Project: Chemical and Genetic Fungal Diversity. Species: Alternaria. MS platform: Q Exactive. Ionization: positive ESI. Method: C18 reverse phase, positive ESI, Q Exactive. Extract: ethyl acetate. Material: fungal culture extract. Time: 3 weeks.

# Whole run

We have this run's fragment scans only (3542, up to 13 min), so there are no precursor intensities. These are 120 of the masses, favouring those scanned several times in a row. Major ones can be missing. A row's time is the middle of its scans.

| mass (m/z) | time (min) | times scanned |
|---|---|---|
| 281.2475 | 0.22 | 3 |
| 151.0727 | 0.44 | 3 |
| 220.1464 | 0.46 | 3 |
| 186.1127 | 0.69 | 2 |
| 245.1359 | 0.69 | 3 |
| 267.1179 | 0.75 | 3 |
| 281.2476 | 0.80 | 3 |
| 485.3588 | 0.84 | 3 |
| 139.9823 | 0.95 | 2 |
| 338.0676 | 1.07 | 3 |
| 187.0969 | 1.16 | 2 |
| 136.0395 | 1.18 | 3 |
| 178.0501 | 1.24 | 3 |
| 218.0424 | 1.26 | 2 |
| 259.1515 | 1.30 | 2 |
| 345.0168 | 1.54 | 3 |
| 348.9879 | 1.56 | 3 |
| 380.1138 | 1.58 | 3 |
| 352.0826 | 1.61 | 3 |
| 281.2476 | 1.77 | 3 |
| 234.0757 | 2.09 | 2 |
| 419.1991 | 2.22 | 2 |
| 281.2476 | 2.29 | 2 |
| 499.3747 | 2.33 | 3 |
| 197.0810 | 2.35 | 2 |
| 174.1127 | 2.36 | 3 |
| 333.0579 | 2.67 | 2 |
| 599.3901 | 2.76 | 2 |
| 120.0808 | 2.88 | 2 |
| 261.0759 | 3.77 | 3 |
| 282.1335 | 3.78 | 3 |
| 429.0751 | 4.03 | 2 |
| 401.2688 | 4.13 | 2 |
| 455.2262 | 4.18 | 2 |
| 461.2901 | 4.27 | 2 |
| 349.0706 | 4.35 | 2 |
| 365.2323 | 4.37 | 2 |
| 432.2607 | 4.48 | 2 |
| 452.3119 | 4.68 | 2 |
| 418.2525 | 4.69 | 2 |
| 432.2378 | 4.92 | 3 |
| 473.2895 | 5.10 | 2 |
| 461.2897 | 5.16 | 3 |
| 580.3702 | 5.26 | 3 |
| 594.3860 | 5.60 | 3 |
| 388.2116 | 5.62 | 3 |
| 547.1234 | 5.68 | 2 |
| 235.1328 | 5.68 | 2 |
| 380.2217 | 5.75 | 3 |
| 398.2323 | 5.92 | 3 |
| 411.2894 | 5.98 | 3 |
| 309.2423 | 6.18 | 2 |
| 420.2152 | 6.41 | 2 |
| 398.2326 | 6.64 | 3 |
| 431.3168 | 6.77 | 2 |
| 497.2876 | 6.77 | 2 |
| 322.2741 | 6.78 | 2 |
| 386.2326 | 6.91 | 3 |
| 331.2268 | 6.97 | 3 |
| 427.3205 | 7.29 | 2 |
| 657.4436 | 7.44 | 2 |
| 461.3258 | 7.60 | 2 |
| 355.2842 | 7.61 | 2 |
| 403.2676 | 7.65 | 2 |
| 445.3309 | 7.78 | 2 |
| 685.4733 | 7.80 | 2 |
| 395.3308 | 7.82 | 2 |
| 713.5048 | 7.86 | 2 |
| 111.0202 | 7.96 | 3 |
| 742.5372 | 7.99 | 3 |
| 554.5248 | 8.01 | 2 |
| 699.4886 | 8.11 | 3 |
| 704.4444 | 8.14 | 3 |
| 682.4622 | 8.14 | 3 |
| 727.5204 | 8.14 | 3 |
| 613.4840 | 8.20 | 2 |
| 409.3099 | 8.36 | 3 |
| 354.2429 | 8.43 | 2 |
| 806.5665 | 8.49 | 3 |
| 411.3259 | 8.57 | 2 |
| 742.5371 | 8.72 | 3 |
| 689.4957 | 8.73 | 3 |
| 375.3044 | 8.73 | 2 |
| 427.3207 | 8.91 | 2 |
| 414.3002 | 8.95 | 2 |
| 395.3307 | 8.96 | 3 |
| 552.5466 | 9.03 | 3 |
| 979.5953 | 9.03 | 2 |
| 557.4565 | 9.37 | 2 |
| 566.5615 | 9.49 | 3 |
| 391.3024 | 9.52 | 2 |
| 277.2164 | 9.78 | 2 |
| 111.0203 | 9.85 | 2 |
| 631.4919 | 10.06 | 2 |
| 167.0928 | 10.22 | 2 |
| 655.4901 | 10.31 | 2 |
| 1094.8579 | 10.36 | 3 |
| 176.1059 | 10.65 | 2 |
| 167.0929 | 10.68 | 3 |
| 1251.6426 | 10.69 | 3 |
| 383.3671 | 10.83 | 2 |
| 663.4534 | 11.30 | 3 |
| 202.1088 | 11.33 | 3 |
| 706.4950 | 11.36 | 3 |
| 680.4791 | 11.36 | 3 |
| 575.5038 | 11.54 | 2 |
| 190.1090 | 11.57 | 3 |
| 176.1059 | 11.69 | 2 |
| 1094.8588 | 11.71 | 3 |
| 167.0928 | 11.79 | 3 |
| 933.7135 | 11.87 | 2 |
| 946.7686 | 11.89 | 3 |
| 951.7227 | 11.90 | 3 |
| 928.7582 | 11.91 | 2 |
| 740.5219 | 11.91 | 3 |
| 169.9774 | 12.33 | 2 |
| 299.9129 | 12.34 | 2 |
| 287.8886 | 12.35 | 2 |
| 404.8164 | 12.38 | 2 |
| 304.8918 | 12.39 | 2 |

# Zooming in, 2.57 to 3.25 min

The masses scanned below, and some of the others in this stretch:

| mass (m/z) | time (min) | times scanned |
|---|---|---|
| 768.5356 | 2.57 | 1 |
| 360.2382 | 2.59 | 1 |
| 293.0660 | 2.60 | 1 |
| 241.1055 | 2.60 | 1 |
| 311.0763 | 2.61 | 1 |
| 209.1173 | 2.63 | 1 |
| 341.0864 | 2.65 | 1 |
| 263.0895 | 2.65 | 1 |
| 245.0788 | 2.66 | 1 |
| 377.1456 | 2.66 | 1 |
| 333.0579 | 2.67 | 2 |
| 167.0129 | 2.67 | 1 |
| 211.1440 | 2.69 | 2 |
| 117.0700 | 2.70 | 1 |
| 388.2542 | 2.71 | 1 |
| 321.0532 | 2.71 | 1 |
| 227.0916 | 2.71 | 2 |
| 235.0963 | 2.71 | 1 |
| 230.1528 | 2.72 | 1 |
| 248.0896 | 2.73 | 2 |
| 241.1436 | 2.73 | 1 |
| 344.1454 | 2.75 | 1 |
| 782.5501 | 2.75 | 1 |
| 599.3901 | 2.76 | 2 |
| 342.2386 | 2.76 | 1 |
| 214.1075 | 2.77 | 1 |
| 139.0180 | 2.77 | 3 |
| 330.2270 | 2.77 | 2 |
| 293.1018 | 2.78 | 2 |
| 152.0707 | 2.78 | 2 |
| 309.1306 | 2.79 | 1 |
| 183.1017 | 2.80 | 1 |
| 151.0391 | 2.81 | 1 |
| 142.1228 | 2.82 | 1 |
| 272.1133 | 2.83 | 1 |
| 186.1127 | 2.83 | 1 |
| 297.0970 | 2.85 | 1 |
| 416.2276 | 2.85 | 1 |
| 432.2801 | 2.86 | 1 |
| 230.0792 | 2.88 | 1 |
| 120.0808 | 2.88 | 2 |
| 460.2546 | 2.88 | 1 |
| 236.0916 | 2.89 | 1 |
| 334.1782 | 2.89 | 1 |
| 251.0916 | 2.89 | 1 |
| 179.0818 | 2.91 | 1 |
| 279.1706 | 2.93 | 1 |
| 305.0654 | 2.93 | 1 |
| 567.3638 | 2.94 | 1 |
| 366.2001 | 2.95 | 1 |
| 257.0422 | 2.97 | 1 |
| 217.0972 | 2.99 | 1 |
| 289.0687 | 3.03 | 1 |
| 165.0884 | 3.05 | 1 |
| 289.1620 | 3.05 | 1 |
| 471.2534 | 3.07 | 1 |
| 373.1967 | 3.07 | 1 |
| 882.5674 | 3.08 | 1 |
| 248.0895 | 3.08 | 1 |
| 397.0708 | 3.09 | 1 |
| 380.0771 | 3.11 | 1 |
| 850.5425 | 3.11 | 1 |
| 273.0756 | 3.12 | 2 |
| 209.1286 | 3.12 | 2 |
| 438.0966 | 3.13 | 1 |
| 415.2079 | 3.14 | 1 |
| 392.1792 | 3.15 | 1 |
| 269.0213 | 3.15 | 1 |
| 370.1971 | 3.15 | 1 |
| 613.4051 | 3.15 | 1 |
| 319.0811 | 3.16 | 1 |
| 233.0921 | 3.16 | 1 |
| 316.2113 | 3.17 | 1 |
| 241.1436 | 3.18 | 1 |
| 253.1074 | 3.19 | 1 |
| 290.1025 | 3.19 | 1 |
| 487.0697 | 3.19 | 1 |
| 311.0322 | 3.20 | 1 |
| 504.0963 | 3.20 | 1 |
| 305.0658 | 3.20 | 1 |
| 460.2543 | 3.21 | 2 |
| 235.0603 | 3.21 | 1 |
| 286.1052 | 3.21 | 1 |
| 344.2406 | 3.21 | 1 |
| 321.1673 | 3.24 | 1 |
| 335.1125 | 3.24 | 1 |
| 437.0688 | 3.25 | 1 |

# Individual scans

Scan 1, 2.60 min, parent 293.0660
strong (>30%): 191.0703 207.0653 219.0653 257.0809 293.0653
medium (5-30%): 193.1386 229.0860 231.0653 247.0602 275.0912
Tentative composition C14H13O7+. Estimated probability 0.79.

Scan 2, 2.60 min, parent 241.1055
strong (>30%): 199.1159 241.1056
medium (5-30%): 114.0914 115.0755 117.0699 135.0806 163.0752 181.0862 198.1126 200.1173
Small ions: 135.0806 C9H11O+, 117.0699 C9H9+, 115.0755 C6H11O2+.

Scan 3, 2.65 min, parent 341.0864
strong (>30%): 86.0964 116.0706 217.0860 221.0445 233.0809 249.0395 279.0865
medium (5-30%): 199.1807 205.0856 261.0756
Small ions: 116.0706 C5H10NO2+, 86.0964 C5H12N+. Often a marker: 86.0964 (leucine or isoleucine immonium); isomers are possible.

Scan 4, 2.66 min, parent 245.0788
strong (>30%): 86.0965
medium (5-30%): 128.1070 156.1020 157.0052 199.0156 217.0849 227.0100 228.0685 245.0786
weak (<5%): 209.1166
Small ions: 156.1020 C8H14NO2+, 128.1070 C7H14NO+, 86.0965 C5H12N+. Often a marker: 86.0965 (leucine or isoleucine immonium); isomers are possible.

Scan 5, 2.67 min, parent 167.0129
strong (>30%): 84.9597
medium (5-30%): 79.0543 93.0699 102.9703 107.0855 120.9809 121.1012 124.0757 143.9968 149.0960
Probably not a sample metabolite as such: calcium adduct ion, CaC5H7N2O2+. Estimated probability 0.54.

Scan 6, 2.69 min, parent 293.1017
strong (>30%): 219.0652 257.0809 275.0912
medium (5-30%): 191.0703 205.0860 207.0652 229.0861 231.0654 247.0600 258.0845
[M+H]+ of C15H16O6; probably Altenuene, COc1cc(O)c2c(c1)C1=CC(O)C(O)CC1(C)OC2=O or a near isomer. Estimated probability 0.75.
Possible structures for C15H16O6 [M+H]+ (probability): Altenuene, COc1cc(O)c2c(c1)C1=CC(O)C(O)CC1(C)OC2=O: 0.47; COc1cc(O)c2c(c1)C1=C(C)CC(O)C(O)C1OC2=O: 0.06; other: 0.47

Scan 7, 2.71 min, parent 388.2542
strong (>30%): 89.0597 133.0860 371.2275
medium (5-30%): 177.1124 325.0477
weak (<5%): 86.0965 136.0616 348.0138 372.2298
[M+NH4]+ of C16H34O9, probably Octaethylene glycol, OCCOCCOCCOCCOCCOCCOCCOCCO. Estimated probability 0.89.
Possible structures for C16H34O9 [M+NH4]+ (probability): Octaethylene glycol, OCCOCCOCCOCCOCCOCCOCCOCCO: 0.89; other: 0.11

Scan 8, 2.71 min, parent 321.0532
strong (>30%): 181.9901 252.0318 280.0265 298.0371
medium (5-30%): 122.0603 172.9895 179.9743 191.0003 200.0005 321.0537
Probably not a sample metabolite as such: iron adduct ion, FeC13H17N2O4+. Estimated probability 0.72.

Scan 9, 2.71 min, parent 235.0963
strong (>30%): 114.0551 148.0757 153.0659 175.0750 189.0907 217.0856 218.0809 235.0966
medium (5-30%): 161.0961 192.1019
Precursor loses H2O to 217.0856, CH2O2 to 189.0907, C2H4O2 to 175.0750, C2H2O3 to 161.0961. Small ions: 114.0551 C5H8NO2+.

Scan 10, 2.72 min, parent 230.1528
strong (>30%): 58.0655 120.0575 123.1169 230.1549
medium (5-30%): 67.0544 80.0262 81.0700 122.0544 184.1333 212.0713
Small ions: 123.1169 C9H15+, 81.0700 C6H9+, 67.0544 C5H7+, 58.0655 C3H8N+.

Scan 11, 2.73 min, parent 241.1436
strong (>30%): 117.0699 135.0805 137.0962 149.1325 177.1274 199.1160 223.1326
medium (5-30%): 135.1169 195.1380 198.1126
C13H21O4+; most likely C13H20O4 as [M+H]+. No structure assigned. Estimated probability 0.93.

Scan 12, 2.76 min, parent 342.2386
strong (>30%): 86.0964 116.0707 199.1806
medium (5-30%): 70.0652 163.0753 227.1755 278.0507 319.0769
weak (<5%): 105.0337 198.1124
[M+H]+ of C17H31N3O4; a weak lead is Ile-Ile-Pro, CCC(C)C(N)C(=O)NC(C(=O)N1CCCC1C(=O)O)C(C)CC or something close to it. Estimated probability 0.52. Likely class: Carboxylic acids and derivatives.
Possible structures for C17H31N3O4 [M+H]+ (probability): Ile-Ile-Pro, CCC(C)C(N)C(=O)NC(C(=O)N1CCCC1C(=O)O)C(C)CC: 0.25; Ile-Leu-Pro, CCC(C)C(N)C(=O)NC(CC(C)C)C(=O)N1CCCC1C(=O)O: 0.08; Leu-Ile-Pro, CCC(C)C(NC(=O)C(N)CC(C)C)C(=O)N1CCCC1C(=O)O: 0.05; Leu-Leu-Pro, CC(C)CC(N)C(=O)NC(CC(C)C)C(=O)N1CCCC1C(=O)O: 0.05; other: 0.57

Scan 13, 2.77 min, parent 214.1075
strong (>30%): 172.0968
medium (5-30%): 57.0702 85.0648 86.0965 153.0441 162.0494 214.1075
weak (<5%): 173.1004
C10H16NO4+; most likely C10H15NO4 as [M+H]+. No structure assigned. Estimated probability 0.70.

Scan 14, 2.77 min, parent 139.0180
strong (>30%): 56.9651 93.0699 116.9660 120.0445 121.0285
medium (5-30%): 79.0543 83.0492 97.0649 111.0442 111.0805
Unassigned.

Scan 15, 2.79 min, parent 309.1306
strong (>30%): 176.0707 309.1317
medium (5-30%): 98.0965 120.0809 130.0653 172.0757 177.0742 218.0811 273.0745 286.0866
Small ions: 130.0653 C9H8N+, 120.0809 C8H10N+, 98.0965 C6H12N+. Often a marker: 130.0653 (indole methylene), 120.0809 (phenylalanine immonium); isomers are possible.

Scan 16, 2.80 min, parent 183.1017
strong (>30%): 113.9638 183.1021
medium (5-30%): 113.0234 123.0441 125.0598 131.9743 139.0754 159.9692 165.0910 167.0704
C10H15O3+; most likely C10H14O3 as [M+H]+. No structure assigned. Estimated probability 0.86.

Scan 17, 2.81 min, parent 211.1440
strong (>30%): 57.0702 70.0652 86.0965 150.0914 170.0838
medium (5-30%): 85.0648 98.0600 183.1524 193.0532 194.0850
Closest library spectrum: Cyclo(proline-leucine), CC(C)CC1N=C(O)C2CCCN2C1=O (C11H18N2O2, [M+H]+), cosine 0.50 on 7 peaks; too weak to name it. Candidate ion formulas, none certain: C11H19N2O2+ 0.71. Small ions: 150.0914 C9H12NO+, 86.0965 C5H12N+, 85.0648 C5H9O+, 70.0652 C4H8N+, 57.0702 C4H9+. Often a marker: 86.0965 (leucine or isoleucine immonium), 70.0652 (proline immonium); isomers are possible.

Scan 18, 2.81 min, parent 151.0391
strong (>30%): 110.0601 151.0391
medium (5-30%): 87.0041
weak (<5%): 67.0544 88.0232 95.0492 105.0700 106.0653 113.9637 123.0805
Ion formula C8H7O3+; adduct and structure open. May be an in-source fragment.

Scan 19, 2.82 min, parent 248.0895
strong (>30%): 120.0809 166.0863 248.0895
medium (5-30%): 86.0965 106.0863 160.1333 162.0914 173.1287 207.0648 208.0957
Tentative composition C11H15NNaO4+. Estimated probability 0.59.

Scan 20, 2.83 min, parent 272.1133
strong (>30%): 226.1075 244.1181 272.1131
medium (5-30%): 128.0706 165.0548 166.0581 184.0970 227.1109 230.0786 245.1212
C12H18NO6+; most likely C12H17NO6 as [M+H]+. No structure assigned. This scan alone may not settle the call. Estimated probability 0.76.

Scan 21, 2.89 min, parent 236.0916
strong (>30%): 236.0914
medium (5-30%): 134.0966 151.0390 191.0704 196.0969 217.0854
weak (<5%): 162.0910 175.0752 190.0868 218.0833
Ion formula C12H14NO4+; adduct and structure open. This scan alone may not settle the call. Estimated probability 0.96.

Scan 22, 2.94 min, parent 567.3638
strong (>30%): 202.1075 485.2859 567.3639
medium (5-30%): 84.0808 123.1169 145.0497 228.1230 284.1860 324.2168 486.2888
C30H51N2O8+; most likely C30H50N2O8 as [M+H]+. No structure assigned. Estimated probability 0.89.

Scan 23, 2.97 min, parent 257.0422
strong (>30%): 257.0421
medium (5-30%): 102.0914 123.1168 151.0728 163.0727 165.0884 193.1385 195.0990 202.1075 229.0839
Small ions: 102.0914 C5H12NO+.

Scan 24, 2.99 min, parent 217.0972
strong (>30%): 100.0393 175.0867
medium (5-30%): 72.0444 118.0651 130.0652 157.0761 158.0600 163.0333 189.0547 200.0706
[M+H]+ of C12H12N2O2, probably N-Acetyl-beta-oxotryptamine, CC(=O)NCC(=O)c1c[nH]c2ccccc12. Estimated probability 0.70. Likely class: Indoles and derivatives.
Possible structures for C12H12N2O2 [M+H]+ (probability): N-Acetyl-beta-oxotryptamine, CC(=O)NCC(=O)c1c[nH]c2ccccc12: 0.70; N-[(1S)-1-(1H-indol-3-yl)-2-oxoethyl]acetamide, CC(=O)NC(C=O)c1c[nH]c2ccccc12: 0.04; other: 0.26

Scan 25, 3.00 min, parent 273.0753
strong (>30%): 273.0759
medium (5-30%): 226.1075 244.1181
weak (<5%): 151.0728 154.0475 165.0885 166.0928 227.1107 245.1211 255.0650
Tentative composition C15H13O5+.

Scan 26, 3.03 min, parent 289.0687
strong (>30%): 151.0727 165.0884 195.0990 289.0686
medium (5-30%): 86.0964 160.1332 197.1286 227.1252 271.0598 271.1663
Small ions: 86.0964 C5H12N+.

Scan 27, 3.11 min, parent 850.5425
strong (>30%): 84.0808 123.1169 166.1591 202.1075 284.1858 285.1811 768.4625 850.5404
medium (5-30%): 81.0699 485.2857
Small ions: 166.1591 C11H20N+, 123.1169 C9H15+, 84.0808 C5H10N+, 81.0699 C6H9+. Often a marker: 84.0808 (lysine or pipecolate immonium); isomers are possible.

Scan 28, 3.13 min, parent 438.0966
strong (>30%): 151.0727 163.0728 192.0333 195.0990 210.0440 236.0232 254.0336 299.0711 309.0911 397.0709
Unassigned.

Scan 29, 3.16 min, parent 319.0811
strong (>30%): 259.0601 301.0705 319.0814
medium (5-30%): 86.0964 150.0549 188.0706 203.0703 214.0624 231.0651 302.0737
Precursor loses H2O to 301.0705, C2H4O2 to 259.0601. Small ions: 86.0964 C5H12N+.

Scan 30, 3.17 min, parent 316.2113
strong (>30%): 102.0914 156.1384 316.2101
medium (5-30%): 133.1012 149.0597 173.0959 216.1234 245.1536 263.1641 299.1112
Ion formula C16H30NO5+; adduct and structure open. Estimated probability 0.99.

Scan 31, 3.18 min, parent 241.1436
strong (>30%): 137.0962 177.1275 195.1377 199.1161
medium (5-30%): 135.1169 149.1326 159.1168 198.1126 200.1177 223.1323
C13H21O4+; most likely C13H20O4 as [M+H]+. No structure assigned. Estimated probability 0.97.

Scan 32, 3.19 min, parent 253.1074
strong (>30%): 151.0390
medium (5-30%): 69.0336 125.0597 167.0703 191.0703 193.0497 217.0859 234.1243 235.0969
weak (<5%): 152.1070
C13H17O5+; most likely C13H16O5 as [M+H]+. No structure assigned. Estimated probability 0.98. Likely class: Organooxygen compounds.

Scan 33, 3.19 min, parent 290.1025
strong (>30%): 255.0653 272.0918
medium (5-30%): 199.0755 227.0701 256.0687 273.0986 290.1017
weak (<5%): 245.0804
Ion formula C15H16NO5+; adduct and structure open. Estimated probability 1.00.

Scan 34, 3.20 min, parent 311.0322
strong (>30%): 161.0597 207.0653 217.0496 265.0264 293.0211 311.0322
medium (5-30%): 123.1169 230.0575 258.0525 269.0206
C14H12ClO6+; most likely C14H11ClO6 as [M+H]+. No structure assigned. Estimated probability 0.96.

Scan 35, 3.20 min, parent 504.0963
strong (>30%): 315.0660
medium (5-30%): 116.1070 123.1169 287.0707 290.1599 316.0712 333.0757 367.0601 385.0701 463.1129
Small ions: 123.1169 C9H15+, 116.1070 C6H14NO+.

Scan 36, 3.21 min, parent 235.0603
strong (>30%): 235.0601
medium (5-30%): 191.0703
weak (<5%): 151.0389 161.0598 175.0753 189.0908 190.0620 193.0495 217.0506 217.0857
C12H11O5+; most likely C12H10O5 as [M+H]+. No structure assigned. Estimated probability 1.00.
Possible structures for C12H10O5 [M+H]+ (probability): COc1ccc2c(CC(=O)O)cc(=O)oc2c1: 0.24; Cc1cc(O)cc2oc(CC(=O)O)cc(=O)c12 (in silico): 0.04; 2-(7-hydroxy-8-methyl-2-oxochromen-4-yl)acetic acid, Cc1c(O)ccc2c(CC(=O)O)cc(=O)oc12: 0.03; other: 0.69

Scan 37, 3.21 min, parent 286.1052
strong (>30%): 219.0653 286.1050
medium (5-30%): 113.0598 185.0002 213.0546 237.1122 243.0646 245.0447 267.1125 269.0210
C14H17NNaO4+; most likely C14H17NO4 as [M+Na]+. No structure assigned. This ion alone may not settle the call. Estimated probability 0.79.

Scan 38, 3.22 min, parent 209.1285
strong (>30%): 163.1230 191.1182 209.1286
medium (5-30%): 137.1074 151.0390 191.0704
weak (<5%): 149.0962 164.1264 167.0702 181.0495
Ion formula C11H17N2O2+; adduct and structure open. Estimated probability 0.98.

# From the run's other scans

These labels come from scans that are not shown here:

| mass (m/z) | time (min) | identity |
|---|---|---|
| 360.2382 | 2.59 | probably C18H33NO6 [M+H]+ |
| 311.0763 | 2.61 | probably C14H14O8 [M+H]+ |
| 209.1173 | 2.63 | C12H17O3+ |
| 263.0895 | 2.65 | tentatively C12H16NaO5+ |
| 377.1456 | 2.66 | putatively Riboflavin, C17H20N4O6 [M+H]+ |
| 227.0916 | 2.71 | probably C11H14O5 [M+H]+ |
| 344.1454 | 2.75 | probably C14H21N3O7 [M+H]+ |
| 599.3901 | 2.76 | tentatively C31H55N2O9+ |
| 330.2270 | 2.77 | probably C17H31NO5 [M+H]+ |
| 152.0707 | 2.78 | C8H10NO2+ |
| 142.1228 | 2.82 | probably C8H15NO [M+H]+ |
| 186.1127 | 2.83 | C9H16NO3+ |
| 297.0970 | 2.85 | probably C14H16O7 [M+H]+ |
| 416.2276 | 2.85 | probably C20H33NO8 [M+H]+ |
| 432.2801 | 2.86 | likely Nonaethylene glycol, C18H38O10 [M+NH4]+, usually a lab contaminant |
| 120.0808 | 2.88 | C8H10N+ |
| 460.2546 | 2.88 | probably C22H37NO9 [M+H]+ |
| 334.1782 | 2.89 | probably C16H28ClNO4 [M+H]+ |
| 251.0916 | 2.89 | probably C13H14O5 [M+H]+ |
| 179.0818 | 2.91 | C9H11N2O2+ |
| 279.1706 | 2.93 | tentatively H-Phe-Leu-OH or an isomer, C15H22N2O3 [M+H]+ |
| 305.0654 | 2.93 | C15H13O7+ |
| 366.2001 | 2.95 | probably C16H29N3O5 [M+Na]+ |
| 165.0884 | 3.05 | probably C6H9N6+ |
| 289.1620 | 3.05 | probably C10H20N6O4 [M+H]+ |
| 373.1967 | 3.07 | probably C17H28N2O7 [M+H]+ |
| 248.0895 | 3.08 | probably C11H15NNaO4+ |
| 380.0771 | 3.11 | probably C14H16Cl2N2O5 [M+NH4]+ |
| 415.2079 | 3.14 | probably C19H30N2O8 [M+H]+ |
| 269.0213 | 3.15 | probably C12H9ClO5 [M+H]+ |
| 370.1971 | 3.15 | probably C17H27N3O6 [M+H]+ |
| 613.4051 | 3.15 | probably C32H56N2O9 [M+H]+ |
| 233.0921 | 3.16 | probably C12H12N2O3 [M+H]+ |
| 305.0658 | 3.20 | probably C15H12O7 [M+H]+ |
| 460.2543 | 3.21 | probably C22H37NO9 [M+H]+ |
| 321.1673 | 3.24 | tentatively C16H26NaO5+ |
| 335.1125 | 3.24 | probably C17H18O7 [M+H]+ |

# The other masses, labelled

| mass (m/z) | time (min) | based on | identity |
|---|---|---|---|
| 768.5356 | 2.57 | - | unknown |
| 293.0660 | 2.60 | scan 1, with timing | probably [M+H-H2O]+ of the molecule that gives 311.0763 (C14H14O8) |
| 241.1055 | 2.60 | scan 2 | unknown |
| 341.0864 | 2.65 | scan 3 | unknown |
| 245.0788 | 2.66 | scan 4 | unknown |
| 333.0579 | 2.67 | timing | probably [M+Na]+ of the molecule that gives 311.0763 (C14H14O8) |
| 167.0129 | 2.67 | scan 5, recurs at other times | probably a calcium adduct ion (perhaps background, or a peak's tail) |
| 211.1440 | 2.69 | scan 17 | unknown |
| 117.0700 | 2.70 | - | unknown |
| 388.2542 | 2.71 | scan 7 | likely Octaethylene glycol, C16H34O9 [M+NH4]+, usually a lab contaminant |
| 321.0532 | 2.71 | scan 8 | probably an iron adduct ion |
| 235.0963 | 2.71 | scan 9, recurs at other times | unknown (perhaps background, or a peak's tail) |
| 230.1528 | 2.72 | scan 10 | unknown |
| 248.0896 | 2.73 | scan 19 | tentatively C11H15NNaO4+ |
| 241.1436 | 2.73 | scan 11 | probably C13H20O4 [M+H]+ |
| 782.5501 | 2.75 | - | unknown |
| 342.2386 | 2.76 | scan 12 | tentatively Ile-Ile-Pro or an isomer, C17H31N3O4 [M+H]+ |
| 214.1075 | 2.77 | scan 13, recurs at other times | probably C10H15NO4 [M+H]+ (perhaps background, or a peak's tail) |
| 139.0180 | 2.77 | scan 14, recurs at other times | unknown (perhaps background, or a peak's tail) |
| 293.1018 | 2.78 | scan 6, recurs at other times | likely Altenuene or an isomer, C15H16O6 [M+H]+ (perhaps background, or a peak's tail) |
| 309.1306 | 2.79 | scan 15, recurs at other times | unknown (perhaps background, or a peak's tail) |
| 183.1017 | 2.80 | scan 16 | probably C10H14O3 [M+H]+ |
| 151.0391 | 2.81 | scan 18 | probably C8H7O3+ |
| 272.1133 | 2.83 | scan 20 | probably C12H17NO6 [M+H]+ |
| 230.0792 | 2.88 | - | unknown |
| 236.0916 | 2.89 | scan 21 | probably C12H14NO4+ |
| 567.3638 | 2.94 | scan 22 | probably C30H50N2O8 [M+H]+ |
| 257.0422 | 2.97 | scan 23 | unknown |
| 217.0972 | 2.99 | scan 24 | likely N-Acetyl-beta-oxotryptamine, C12H12N2O2 [M+H]+ |
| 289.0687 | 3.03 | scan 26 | unknown |
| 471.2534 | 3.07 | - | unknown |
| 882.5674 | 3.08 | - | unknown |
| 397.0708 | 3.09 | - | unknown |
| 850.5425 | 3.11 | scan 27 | unknown |
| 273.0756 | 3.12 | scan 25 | tentatively C15H13O5+ |
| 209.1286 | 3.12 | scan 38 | C11H17N2O2+ |
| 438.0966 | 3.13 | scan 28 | unknown |
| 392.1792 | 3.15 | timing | probably [M+Na]+ of the molecule that gives 370.1971 (C17H27N3O6) |
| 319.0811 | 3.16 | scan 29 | unknown |
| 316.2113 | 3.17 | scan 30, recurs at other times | C16H30NO5+ (perhaps background, or a peak's tail) |
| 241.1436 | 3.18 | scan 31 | probably C13H20O4 [M+H]+ |
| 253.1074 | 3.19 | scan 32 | probably C13H16O5 [M+H]+ |
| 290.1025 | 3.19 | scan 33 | C15H16NO5+ |
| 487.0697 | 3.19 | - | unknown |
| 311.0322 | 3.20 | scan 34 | probably C14H11ClO6 [M+H]+ |
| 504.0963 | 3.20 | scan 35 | unknown |
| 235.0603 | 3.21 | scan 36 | probably C12H10O5 [M+H]+ |
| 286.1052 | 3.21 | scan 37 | probably C14H17NO4 [M+Na]+ |
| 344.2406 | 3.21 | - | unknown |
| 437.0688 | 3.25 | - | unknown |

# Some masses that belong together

- At 2.61 min, 3 masses probably come from one molecule, C14H14O8: 311.0763 [M+H]+, 333.0579 [M+Na]+ and 293.0660 [M+H-H2O]+.
- At 3.15 min, 2 masses probably come from one molecule, C17H27N3O6: 370.1971 [M+H]+ and 392.1792 [M+Na]+.